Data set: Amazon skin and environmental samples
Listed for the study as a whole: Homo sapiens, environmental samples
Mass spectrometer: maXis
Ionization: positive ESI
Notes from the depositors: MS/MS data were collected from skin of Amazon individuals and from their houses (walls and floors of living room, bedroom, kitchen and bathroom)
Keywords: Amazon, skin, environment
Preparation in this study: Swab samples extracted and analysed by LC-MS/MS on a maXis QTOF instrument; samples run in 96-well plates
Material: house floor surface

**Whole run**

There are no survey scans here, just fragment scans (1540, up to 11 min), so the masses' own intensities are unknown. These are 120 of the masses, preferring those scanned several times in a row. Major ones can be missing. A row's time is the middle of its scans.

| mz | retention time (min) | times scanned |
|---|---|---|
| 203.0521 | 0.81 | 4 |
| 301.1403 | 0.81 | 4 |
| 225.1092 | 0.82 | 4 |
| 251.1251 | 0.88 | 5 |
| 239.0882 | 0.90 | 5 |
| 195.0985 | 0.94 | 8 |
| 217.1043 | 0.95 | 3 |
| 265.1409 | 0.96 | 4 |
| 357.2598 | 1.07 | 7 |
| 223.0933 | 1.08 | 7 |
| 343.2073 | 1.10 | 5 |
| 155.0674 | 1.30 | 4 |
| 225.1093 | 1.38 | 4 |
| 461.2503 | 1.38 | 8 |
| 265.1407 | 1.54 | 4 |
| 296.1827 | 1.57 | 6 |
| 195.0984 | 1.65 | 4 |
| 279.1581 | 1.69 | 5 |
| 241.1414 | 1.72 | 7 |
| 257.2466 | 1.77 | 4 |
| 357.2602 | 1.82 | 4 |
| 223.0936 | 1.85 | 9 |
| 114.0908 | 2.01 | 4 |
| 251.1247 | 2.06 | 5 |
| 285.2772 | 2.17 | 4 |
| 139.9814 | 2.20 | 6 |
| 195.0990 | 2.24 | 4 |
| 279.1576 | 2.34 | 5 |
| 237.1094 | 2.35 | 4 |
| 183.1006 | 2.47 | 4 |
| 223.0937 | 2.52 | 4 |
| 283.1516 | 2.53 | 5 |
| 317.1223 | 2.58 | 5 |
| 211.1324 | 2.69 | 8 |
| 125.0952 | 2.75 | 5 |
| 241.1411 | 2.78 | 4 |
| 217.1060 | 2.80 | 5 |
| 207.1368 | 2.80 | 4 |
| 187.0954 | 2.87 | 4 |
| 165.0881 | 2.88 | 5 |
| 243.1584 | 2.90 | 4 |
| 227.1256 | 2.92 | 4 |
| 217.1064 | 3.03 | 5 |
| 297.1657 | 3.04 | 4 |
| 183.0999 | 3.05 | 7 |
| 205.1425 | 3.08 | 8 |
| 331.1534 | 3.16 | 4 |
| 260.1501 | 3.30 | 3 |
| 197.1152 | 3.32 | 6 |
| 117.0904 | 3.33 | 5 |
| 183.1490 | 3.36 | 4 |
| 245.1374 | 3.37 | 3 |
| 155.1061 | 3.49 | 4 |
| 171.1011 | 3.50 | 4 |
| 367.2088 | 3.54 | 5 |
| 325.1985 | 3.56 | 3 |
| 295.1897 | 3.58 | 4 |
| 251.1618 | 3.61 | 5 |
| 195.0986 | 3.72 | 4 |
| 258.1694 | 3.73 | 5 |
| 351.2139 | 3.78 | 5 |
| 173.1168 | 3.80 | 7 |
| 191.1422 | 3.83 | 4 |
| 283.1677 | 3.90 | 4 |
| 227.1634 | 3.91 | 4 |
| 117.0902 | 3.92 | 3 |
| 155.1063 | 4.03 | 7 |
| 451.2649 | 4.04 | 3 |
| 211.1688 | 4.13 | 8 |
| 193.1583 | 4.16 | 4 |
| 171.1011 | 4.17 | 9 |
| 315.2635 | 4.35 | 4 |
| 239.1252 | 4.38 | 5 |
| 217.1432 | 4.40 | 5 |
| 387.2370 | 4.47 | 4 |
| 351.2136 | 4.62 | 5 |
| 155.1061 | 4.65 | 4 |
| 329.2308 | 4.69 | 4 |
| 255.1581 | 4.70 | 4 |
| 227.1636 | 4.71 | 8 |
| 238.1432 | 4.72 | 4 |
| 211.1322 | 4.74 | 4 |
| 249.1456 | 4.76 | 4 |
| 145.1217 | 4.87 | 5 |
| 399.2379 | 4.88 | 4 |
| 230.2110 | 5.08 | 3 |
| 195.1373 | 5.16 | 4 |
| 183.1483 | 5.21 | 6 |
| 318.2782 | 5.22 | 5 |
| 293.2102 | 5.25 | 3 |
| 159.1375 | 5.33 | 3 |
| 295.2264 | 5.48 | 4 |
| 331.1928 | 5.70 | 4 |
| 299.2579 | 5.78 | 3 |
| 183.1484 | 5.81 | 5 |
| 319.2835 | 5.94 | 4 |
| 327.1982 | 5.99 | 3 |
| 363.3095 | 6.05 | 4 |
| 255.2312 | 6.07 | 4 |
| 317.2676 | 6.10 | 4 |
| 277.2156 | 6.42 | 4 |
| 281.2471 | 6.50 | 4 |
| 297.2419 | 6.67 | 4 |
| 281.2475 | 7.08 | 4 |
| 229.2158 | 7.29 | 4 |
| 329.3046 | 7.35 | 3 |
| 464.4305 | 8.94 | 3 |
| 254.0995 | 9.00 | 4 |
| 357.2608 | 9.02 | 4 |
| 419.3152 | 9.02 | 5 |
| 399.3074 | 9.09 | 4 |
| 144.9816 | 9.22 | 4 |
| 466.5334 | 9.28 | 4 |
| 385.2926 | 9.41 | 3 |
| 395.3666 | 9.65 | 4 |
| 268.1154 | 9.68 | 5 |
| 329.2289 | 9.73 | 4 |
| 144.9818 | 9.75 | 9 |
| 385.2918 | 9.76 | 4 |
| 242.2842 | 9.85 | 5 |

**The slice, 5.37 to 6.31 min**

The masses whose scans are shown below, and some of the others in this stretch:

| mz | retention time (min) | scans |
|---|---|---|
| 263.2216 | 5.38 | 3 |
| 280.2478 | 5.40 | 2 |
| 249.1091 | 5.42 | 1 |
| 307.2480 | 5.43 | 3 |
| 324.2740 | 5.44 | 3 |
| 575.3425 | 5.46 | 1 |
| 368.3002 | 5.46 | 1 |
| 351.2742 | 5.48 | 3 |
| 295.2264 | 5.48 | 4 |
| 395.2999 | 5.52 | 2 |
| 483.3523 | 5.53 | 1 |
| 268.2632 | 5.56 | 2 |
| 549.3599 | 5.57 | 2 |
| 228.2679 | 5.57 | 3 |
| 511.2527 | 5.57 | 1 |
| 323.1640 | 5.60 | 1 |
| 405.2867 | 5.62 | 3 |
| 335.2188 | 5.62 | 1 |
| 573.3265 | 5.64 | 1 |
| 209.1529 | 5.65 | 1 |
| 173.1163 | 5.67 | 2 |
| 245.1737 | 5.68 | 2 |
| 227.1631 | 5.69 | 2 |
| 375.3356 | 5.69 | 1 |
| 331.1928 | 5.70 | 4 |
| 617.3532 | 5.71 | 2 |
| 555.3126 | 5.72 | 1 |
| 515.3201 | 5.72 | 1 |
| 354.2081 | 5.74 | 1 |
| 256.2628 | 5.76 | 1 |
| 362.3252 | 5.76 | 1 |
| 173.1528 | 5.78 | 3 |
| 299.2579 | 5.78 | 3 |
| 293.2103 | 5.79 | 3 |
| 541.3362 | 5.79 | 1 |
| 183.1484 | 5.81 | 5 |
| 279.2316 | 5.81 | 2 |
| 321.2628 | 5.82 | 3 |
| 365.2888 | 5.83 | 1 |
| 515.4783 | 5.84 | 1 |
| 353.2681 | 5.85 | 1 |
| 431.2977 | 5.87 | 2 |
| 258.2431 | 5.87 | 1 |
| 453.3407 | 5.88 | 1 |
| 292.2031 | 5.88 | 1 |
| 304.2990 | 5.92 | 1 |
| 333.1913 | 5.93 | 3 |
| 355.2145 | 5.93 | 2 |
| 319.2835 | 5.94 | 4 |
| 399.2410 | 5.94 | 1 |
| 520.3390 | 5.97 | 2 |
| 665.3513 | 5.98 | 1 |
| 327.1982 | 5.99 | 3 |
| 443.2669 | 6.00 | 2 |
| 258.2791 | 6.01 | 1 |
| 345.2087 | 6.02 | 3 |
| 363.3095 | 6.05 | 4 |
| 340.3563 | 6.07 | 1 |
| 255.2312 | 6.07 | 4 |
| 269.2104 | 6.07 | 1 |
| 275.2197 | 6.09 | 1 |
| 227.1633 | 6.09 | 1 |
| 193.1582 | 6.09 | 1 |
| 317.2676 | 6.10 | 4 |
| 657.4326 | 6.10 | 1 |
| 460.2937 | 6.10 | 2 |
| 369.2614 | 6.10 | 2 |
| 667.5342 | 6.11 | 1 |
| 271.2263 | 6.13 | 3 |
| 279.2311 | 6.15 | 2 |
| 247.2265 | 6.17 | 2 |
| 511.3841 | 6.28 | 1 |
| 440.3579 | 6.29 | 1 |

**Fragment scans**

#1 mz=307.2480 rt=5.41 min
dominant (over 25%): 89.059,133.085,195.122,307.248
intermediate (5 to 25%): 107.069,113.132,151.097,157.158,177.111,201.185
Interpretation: Composition C16H35O5+; not identified further. Class: Organooxygen compounds.
Peak assignments: 89.059 C4H9O2+ | 113.132 C8H17+ loss of C8H18O5 | 133.085 C6H13O3+ loss of C10H22O2 | 151.097 C6H15O4+ loss of C10H20O | 157.158 C10H21O+ loss of C6H14O4 | 177.111 C8H17O4+ loss of C8H18O | 195.122 C8H19O5+ loss of C8H16 | 201.185 C12H25O2+ loss of C4H10O3 | 307.248 C16H35O5+ precursor

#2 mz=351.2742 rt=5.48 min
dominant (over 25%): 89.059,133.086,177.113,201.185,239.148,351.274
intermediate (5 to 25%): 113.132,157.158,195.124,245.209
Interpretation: Likely formula C18H38O6 ([M+H]+, ion C18H39O6+). Class: Organooxygen compounds.
Possible structures for C18H38O6 [M+H]+ (probability): 0.27 3,6,9,12,15-Pentaoxatricosan-1-ol, CCCCCCCCOCCOCCOCCOCCOCCO | 0.73 something else
Peak assignments: 89.059 C4H9O2+ | 113.132 C8H17+ | 133.086 C6H13O3+ | 157.158 C10H21O+ loss of C8H18O5 | 177.113 C8H17O4+ loss of C10H22O2 | 201.185 C12H25O2+ loss of C6H14O4 | 239.148 C10H23O6+ loss of C8H16 | 351.274 C18H39O6+ precursor

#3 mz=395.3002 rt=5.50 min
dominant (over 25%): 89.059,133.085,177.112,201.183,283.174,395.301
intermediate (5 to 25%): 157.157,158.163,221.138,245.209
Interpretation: Likely formula C20H42O7 ([M+H]+, ion C20H43O7+). Class: Organooxygen compounds.
Possible structures for C20H42O7 [M+H]+ (probability): 0.27 CCCCCCCCOCCOCCOCCOCCOCCOCCO | 0.73 something else
Peak assignments: 89.059 C4H9O2+ | 133.085 C6H13O3+ | 177.112 C8H17O4+ | 221.138 C10H21O5+ loss of C10H22O2 | 283.174 C12H27O7+ loss of C8H16 | 395.301 C20H43O7+ precursor

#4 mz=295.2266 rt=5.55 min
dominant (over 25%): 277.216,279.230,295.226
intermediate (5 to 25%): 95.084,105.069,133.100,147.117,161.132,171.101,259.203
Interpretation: Composition C18H31O3+; not identified further.
Peak assignments: 105.069 C8H9+ loss of C10H22O3 | 133.100 C10H13+ loss of C8H18O3 | 147.117 C11H15+ loss of C7H16O3 | 161.132 C12H17+ loss of C6H14O3 | 171.101 C9H15O3+ loss of C9H16 | 277.216 C18H29O2+ loss of H2O | 295.226 C18H31O3+ precursor

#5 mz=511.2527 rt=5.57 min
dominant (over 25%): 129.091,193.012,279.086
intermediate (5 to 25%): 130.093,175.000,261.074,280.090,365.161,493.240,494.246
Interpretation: Losses from the precursor: H2O to 493.240. Formula: undetermined. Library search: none.

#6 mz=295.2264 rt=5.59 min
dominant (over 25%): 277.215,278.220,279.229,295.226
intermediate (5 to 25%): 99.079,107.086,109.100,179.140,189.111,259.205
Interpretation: Composition C18H31O3+; not identified further.
Peak assignments: 99.079 C6H11O+ loss of C12H20O2 | 107.086 C8H11+ loss of C10H20O3 | 259.205 C18H27O+ loss of 2 H2O | 277.215 C18H29O2+ loss of H2O | 295.226 C18H31O3+ precursor

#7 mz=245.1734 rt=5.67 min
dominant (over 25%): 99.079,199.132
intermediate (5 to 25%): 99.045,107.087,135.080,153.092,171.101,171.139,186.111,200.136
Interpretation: Tentative composition C13H25O4+. A better scan would help confirm this.
Possible structures for C13H24O4 [M+H]+ (probability): 0.10 diethyl 2-hexylpropanedioate, CCCCCCC(C(=O)OCC)C(=O)OCC | 0.09 Diethyl azelate, CCOC(=O)CCCCCCCC(=O)OCC | 0.03 CCOC(=O)CCCCCCCOC(=O)CC (in silico) | 0.78 something else
Peak assignments: 99.045 C5H7O2+ loss of C8H18O2 | 99.079 C6H11O+ loss of C7H14O3 | 107.087 C8H11+ | 171.101 C9H15O3+ loss of C4H10O | 199.132 C11H19O3+ loss of C2H6O

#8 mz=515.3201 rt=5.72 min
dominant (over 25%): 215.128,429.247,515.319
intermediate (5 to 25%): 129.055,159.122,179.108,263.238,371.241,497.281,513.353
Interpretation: Low-mass fragments fit 129.055 C6H9O3+. Formula: undetermined. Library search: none.

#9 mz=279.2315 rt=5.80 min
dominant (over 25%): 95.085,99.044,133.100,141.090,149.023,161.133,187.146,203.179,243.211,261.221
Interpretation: Composition C18H31O2+; not identified further.
Peak assignments: 95.085 C7H11+ loss of C11H20O2 | 99.044 C5H7O2+ loss of C13H24 | 133.100 C10H13+ loss of C8H18O2 | 141.090 C8H13O2+ loss of C10H18 | 161.133 C12H17+ loss of C6H14O2 | 203.179 C15H23+ loss of C3H8O2 | 243.211 C18H27+ loss of 2 H2O | 261.221 C18H29O+ loss of H2O

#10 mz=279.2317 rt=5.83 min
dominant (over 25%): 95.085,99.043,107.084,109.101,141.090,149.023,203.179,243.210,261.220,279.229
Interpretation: Composition C18H31O2+; not identified further.
Peak assignments: 95.085 C7H11+ loss of C11H20O2 | 109.101 C8H13+ loss of C10H18O2 | 141.090 C8H13O2+ loss of C10H18 | 203.179 C15H23+ loss of C3H8O2 | 243.210 C18H27+ loss of 2 H2O | 261.220 C18H29O+ loss of H2O | 279.229 C18H31O2+ precursor

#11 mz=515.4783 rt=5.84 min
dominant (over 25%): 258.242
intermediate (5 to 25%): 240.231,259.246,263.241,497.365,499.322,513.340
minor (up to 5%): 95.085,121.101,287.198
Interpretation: Tentatively the lipid FA 12:0 amide of isopropanolamine (C15H31NO2, [2M+H]+). Another ion of the same compound would help confirm this.
Peak assignments: 95.085 C7H11+ | 121.101 C9H13+ | 240.231 C15H30NO+ | 258.242 C15H32NO2+

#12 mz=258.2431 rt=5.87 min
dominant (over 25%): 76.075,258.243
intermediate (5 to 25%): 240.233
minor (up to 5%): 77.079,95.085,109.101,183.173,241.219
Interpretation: Comes out with scan 11, and together they fit one molecule, C15H31NO2, as [2M+H]+ there and [M+H]+ here. Without that clue: Neutral formula C15H31NO2 ([M+H]+); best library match Lauric isopropanolamide, SMILES CCCCCCCCCCCC(=O)NCC(C)O. Chain isomers are possible. Compound class: Fatty Acyls.
Peak assignments: 76.075 C3H10NO+ loss of C12H22O | 95.085 C7H11+ | 109.101 C8H13+ | 183.173 C12H23O+ loss of C3H9NO | 240.233 C15H30NO+ loss of H2O | 258.243 C15H32NO2+ precursor

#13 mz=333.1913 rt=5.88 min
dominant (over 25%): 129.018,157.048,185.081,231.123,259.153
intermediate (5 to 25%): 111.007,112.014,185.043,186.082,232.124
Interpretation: Likely formula C16H28O7 ([M+H]+, ion C16H29O7+).
Possible structures for C16H28O7 [M+H]+ (probability): 0.12 CCCCOC(=O)CC(O)(CC(=O)OCCCC)C(=O)OCC (in silico) | 0.05 CCCCOC(=O)CC(O)(CC(=O)OCC)C(=O)OCCCC (in silico) | 0.04 triethyl 2-butoxypropane-1,2,3-tricarboxylate, CCCCOC(CC(=O)OCC)(CC(=O)OCC)C(=O)OCC | 0.03 CCCCCCOC(=O)CC(O)(CC(=O)OCC)C(=O)OCC | 0.76 something else
Peak assignments: 129.018 C5H5O4+ | 185.081 C9H13O4+ loss of C7H16O3 | 231.123 C11H19O5+ loss of C5H10O2 | 259.153 C13H23O5+ loss of C3H6O2

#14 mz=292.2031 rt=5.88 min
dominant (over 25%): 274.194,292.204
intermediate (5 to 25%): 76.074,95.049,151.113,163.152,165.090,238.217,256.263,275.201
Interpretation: Formula: undetermined. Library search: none.

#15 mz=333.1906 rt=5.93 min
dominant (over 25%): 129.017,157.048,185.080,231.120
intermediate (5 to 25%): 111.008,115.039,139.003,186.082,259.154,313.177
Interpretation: Likely formula C16H28O7 ([M+H]+, ion C16H29O7+). Class: Carboxylic acids and derivatives.
Possible structures for C16H28O7 [M+H]+ (probability): 0.15 CCCCOC(=O)C(O)(CC(=O)OCCC)CC(=O)OCCC | 0.06 CCCCCCOC(=O)CC(O)(CC(=O)OCC)C(=O)OCC | 0.05 CCCCOC(=O)CC(O)(CC(=O)OCCCC)C(=O)OCC (in silico) | 0.04 CCCCOC(=O)CC(O)(CC(=O)OCC)C(=O)OCCCC (in silico) | 0.04 CCCCCCOC(=O)C(O)(CC(=O)OCC)CC(=O)OCC | 0.66 something else
Peak assignments: 111.008 C5H3O3+ | 115.039 C5H7O3+ | 129.017 C5H5O4+ | 185.080 C9H13O4+ loss of C7H16O3 | 259.154 C13H23O5+ loss of C3H6O2

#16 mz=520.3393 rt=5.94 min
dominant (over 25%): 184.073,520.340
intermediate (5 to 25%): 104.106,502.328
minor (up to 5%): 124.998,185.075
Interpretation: Level 3: LPC 18:2 | C26H50NO7P | [M+H]+.
Peak assignments: 104.106 C5H14NO+ | 184.073 C5H15NO4P+ | 502.328 C26H49NO6P+ loss of H2O | 520.340 C26H51NO7P+ precursor

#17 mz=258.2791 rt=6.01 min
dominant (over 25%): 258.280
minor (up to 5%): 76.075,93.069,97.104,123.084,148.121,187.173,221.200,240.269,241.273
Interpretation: Tentative composition C16H36NO+.

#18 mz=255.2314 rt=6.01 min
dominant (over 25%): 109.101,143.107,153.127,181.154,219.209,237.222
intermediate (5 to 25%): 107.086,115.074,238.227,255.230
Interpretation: Composition C16H31O2+; not identified further. A better scan would help confirm this.

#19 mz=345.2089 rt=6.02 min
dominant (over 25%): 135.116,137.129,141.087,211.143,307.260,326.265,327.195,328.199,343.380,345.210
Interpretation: Formula: undetermined. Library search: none.

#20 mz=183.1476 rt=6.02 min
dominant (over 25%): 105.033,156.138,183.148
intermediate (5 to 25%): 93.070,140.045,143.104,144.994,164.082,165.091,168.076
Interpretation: Low-mass fragments fit 93.070 C7H9+. Formula: undetermined. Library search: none.

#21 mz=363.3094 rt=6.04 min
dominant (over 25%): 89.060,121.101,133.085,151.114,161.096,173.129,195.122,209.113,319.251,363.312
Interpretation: Composition C20H43O5+; not identified further. A better scan would help confirm this. Much of the strong signal is not assigned to this ion.

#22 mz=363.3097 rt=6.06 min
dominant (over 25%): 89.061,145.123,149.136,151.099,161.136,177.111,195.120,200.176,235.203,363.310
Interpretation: Composition C20H43O5+; not identified further. A better scan would help confirm this. Much of the strong signal is not assigned to this ion.

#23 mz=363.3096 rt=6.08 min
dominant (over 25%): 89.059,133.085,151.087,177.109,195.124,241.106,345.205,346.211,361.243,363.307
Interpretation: Low-mass fragments fit 89.059 C4H9O2+. Formula: undetermined. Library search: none.

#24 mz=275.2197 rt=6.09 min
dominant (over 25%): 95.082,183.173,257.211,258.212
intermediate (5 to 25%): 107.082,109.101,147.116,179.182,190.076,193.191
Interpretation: Formula: undetermined. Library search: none.

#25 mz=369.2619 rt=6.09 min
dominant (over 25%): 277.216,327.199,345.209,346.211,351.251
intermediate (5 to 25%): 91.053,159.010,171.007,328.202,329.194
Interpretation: Tentative composition C21H37O5+. A better scan would help confirm this. Much of the strong signal is not assigned to this ion.

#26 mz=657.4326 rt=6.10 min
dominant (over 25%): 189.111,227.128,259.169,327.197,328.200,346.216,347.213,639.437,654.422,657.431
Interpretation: Formula: undetermined. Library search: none.

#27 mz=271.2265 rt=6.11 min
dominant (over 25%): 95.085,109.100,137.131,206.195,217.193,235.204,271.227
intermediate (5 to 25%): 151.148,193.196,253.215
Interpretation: Composition C16H31O3+; not identified further. A better scan would help confirm this.

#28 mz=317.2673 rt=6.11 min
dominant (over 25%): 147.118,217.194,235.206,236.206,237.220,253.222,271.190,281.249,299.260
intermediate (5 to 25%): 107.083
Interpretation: Tentative composition C18H37O4+. A better scan would help confirm this. Much of the strong signal is not assigned to this ion.

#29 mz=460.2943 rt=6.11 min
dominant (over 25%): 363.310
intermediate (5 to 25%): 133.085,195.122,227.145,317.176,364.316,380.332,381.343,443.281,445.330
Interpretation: Formula: undetermined. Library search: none.

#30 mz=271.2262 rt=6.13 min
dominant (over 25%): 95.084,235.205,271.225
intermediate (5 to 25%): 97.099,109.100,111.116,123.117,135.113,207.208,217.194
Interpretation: Tentative composition C16H31O3+. A better scan would help confirm this.

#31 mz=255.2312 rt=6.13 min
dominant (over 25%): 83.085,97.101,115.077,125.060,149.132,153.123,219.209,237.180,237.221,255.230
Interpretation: Composition C16H31O2+; not identified further. A better scan would help confirm this.

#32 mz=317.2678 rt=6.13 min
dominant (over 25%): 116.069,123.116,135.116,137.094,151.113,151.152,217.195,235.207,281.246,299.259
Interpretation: Tentative composition C18H37O4+. A better scan would help confirm this. Much of the strong signal is not assigned to this ion.

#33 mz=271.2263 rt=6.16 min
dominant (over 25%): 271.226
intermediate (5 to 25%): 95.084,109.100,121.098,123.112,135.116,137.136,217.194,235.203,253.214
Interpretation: Tentative composition C16H31O3+.

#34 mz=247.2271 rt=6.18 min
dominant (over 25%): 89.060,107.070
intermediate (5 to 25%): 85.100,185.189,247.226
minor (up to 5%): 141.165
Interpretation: Likely formula C14H30O3 ([M+H]+, ion C14H31O3+). Class: Organooxygen compounds.
Possible structures for C14H30O3 [M+H]+ (probability): 0.42 2-(2-decoxyethoxy)ethanol, CCCCCCCCCCOCCOCCO | 0.58 something else
Peak assignments: 107.070 C4H11O3+ loss of C10H20 | 141.165 C10H21+ loss of C4H10O3 | 247.226 C14H31O3+ precursor

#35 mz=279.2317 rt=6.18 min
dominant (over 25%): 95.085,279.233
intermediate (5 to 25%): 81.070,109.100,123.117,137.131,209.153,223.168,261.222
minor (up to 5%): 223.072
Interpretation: Level 3: C18H30O2 | [M+H]+ | FA 18:3 or isomer. (fatty acid).
Peak assignments: 81.070 C6H9+ loss of C12H22O2 | 95.085 C7H11+ loss of C11H20O2 | 109.100 C8H13+ loss of C10H18O2 | 123.117 C9H15+ loss of C9H16O2 | 137.131 C10H17+ loss of C8H14O2 | 209.153 C13H21O2+ loss of C5H10 | 223.168 C14H23O2+ loss of C4H8 | 261.222 C18H29O+ loss of H2O | 279.233 C18H31O2+ precursor

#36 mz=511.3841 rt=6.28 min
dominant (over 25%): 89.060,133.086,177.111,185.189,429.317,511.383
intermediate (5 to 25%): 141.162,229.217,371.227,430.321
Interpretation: Likely formula C26H54O9 ([M+H]+, ion C26H55O9+). Class: Organooxygen compounds.
Possible structures for C26H54O9 [M+H]+ (probability): 0.48 CCCCCCCCCCOCCOCCOCCOCCOCCOCCOCCOCCO | 0.05 CC(C)CCCCCCCOCCOCCOCCOCCOCCOCCOCCOCCO | 0.03 CCCCCCC(CCC)OCCOCCOCCOCCOCCOCCOCCOCCO | 0.44 something else
Peak assignments: 89.060 C4H9O2+ | 133.086 C6H13O3+ | 177.111 C8H17O4+ | 229.217 C14H29O2+ | 371.227 C16H35O9+ loss of C10H20 | 511.383 C26H55O9+ precursor

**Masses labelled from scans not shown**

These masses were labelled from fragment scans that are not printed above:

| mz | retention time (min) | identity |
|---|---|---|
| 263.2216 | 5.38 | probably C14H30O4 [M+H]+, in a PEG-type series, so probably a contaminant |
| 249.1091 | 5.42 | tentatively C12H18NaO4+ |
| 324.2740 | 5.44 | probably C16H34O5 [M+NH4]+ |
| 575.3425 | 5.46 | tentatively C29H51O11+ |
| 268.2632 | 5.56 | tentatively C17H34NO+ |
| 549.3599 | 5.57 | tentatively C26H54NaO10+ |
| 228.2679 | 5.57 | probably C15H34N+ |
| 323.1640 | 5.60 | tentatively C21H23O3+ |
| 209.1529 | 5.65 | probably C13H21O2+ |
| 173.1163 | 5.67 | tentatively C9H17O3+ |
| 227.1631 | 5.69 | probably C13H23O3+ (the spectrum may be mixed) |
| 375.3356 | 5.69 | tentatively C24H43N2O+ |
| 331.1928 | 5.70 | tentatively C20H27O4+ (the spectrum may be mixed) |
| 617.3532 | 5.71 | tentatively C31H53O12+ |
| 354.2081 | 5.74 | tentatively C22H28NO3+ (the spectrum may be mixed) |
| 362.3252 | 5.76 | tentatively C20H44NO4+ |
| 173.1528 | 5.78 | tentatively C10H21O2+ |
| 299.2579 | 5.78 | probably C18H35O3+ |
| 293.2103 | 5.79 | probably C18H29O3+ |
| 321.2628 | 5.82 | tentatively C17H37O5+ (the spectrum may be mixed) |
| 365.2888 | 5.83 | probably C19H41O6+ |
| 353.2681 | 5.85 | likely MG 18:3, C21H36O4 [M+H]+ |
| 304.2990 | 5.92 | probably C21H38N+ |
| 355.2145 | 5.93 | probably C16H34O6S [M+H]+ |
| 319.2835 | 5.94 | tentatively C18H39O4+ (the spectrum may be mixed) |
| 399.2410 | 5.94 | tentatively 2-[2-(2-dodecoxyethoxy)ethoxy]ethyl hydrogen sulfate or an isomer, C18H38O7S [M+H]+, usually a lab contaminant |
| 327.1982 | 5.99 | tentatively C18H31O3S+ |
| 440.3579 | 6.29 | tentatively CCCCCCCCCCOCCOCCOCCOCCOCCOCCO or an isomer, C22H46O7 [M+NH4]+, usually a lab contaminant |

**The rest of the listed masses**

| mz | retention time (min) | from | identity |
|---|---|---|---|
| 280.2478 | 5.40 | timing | probably [M+NH4]+ of the molecule that gives 263.2216 (C14H30O4), in a PEG-type series, so probably a contaminant |
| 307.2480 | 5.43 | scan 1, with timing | probably [M+H]+ of the molecule that gives 324.2740 (C16H34O5) |
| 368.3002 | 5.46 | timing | probably [M+NH4]+ of the molecule that gives 351.2742 (C18H38O6), in a PEG-type series, so probably a contaminant |
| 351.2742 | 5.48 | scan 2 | probably C18H38O6 [M+H]+, in a PEG-type series, so probably a contaminant |
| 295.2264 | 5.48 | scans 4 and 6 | C18H31O3+ |
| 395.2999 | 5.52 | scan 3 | probably C20H42O7 [M+H]+, in a PEG-type series, so probably a contaminant |
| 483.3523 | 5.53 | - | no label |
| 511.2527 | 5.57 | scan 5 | no label |
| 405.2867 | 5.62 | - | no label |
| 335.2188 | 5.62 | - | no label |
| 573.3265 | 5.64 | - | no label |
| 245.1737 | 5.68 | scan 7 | tentatively C13H25O4+ |
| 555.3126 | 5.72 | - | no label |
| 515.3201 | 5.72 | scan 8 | no label |
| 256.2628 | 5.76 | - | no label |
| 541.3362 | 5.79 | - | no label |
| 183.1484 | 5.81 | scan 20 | no label |
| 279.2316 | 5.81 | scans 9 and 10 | C18H31O2+ |
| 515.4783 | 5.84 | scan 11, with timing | probably [2M+H]+ of the molecule that gives 258.2431 (putatively Lauric isopropanolamide or an isomer) |
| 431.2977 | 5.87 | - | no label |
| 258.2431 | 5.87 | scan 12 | putatively Lauric isopropanolamide or an isomer, C15H31NO2 [M+H]+ |
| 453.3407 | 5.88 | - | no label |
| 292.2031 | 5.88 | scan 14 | no label |
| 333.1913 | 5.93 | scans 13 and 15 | probably C16H28O7 [M+H]+ |
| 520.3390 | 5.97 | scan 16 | LPC 18:2, C26H50NO7P [M+H]+ |
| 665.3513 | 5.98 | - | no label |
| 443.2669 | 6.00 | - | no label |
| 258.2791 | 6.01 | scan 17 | tentatively C16H36NO+ |
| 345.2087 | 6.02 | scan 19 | no label |
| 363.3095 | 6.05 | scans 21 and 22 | probably C20H43O5+ (the spectrum may be mixed) |
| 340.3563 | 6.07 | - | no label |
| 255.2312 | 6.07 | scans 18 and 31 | probably C16H31O2+ |
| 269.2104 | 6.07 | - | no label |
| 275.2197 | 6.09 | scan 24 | no label |
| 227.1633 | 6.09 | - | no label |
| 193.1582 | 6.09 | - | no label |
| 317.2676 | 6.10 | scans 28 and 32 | tentatively C18H37O4+ (the spectrum may be mixed) |
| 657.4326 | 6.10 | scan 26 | no label |
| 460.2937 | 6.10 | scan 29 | no label |
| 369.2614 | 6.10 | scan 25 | tentatively C21H37O5+ (the spectrum may be mixed) |
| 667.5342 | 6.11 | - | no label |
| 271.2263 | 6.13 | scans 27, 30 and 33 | probably C16H31O3+ |
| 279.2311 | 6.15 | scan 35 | tentatively FA 18:3 or an isomer, C18H30O2 [M+H]+ |
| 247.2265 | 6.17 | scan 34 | probably C14H30O3 [M+H]+ |
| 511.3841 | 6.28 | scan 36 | probably C26H54O9 [M+H]+ |

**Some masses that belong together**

- At 5.38 min, 2 masses probably come from one molecule, C14H30O4, in a PEG-type series, so probably a contaminant: 263.2216 [M+H]+ and 280.2478 [M+NH4]+.
- At 5.44 min, 2 masses probably come from one molecule, C16H34O5: 324.2740 [M+NH4]+ and 307.2480 [M+H]+.
- At 5.48 min, 2 masses probably come from one molecule, C18H38O6, in a PEG-type series, so probably a contaminant: 351.2742 [M+H]+ and 368.3002 [M+NH4]+.
- At 5.87 min, 2 masses probably come from one molecule, putatively Lauric isopropanolamide or an isomer (C15H31NO2): 258.2431 [M+H]+ and 515.4783 [2M+H]+.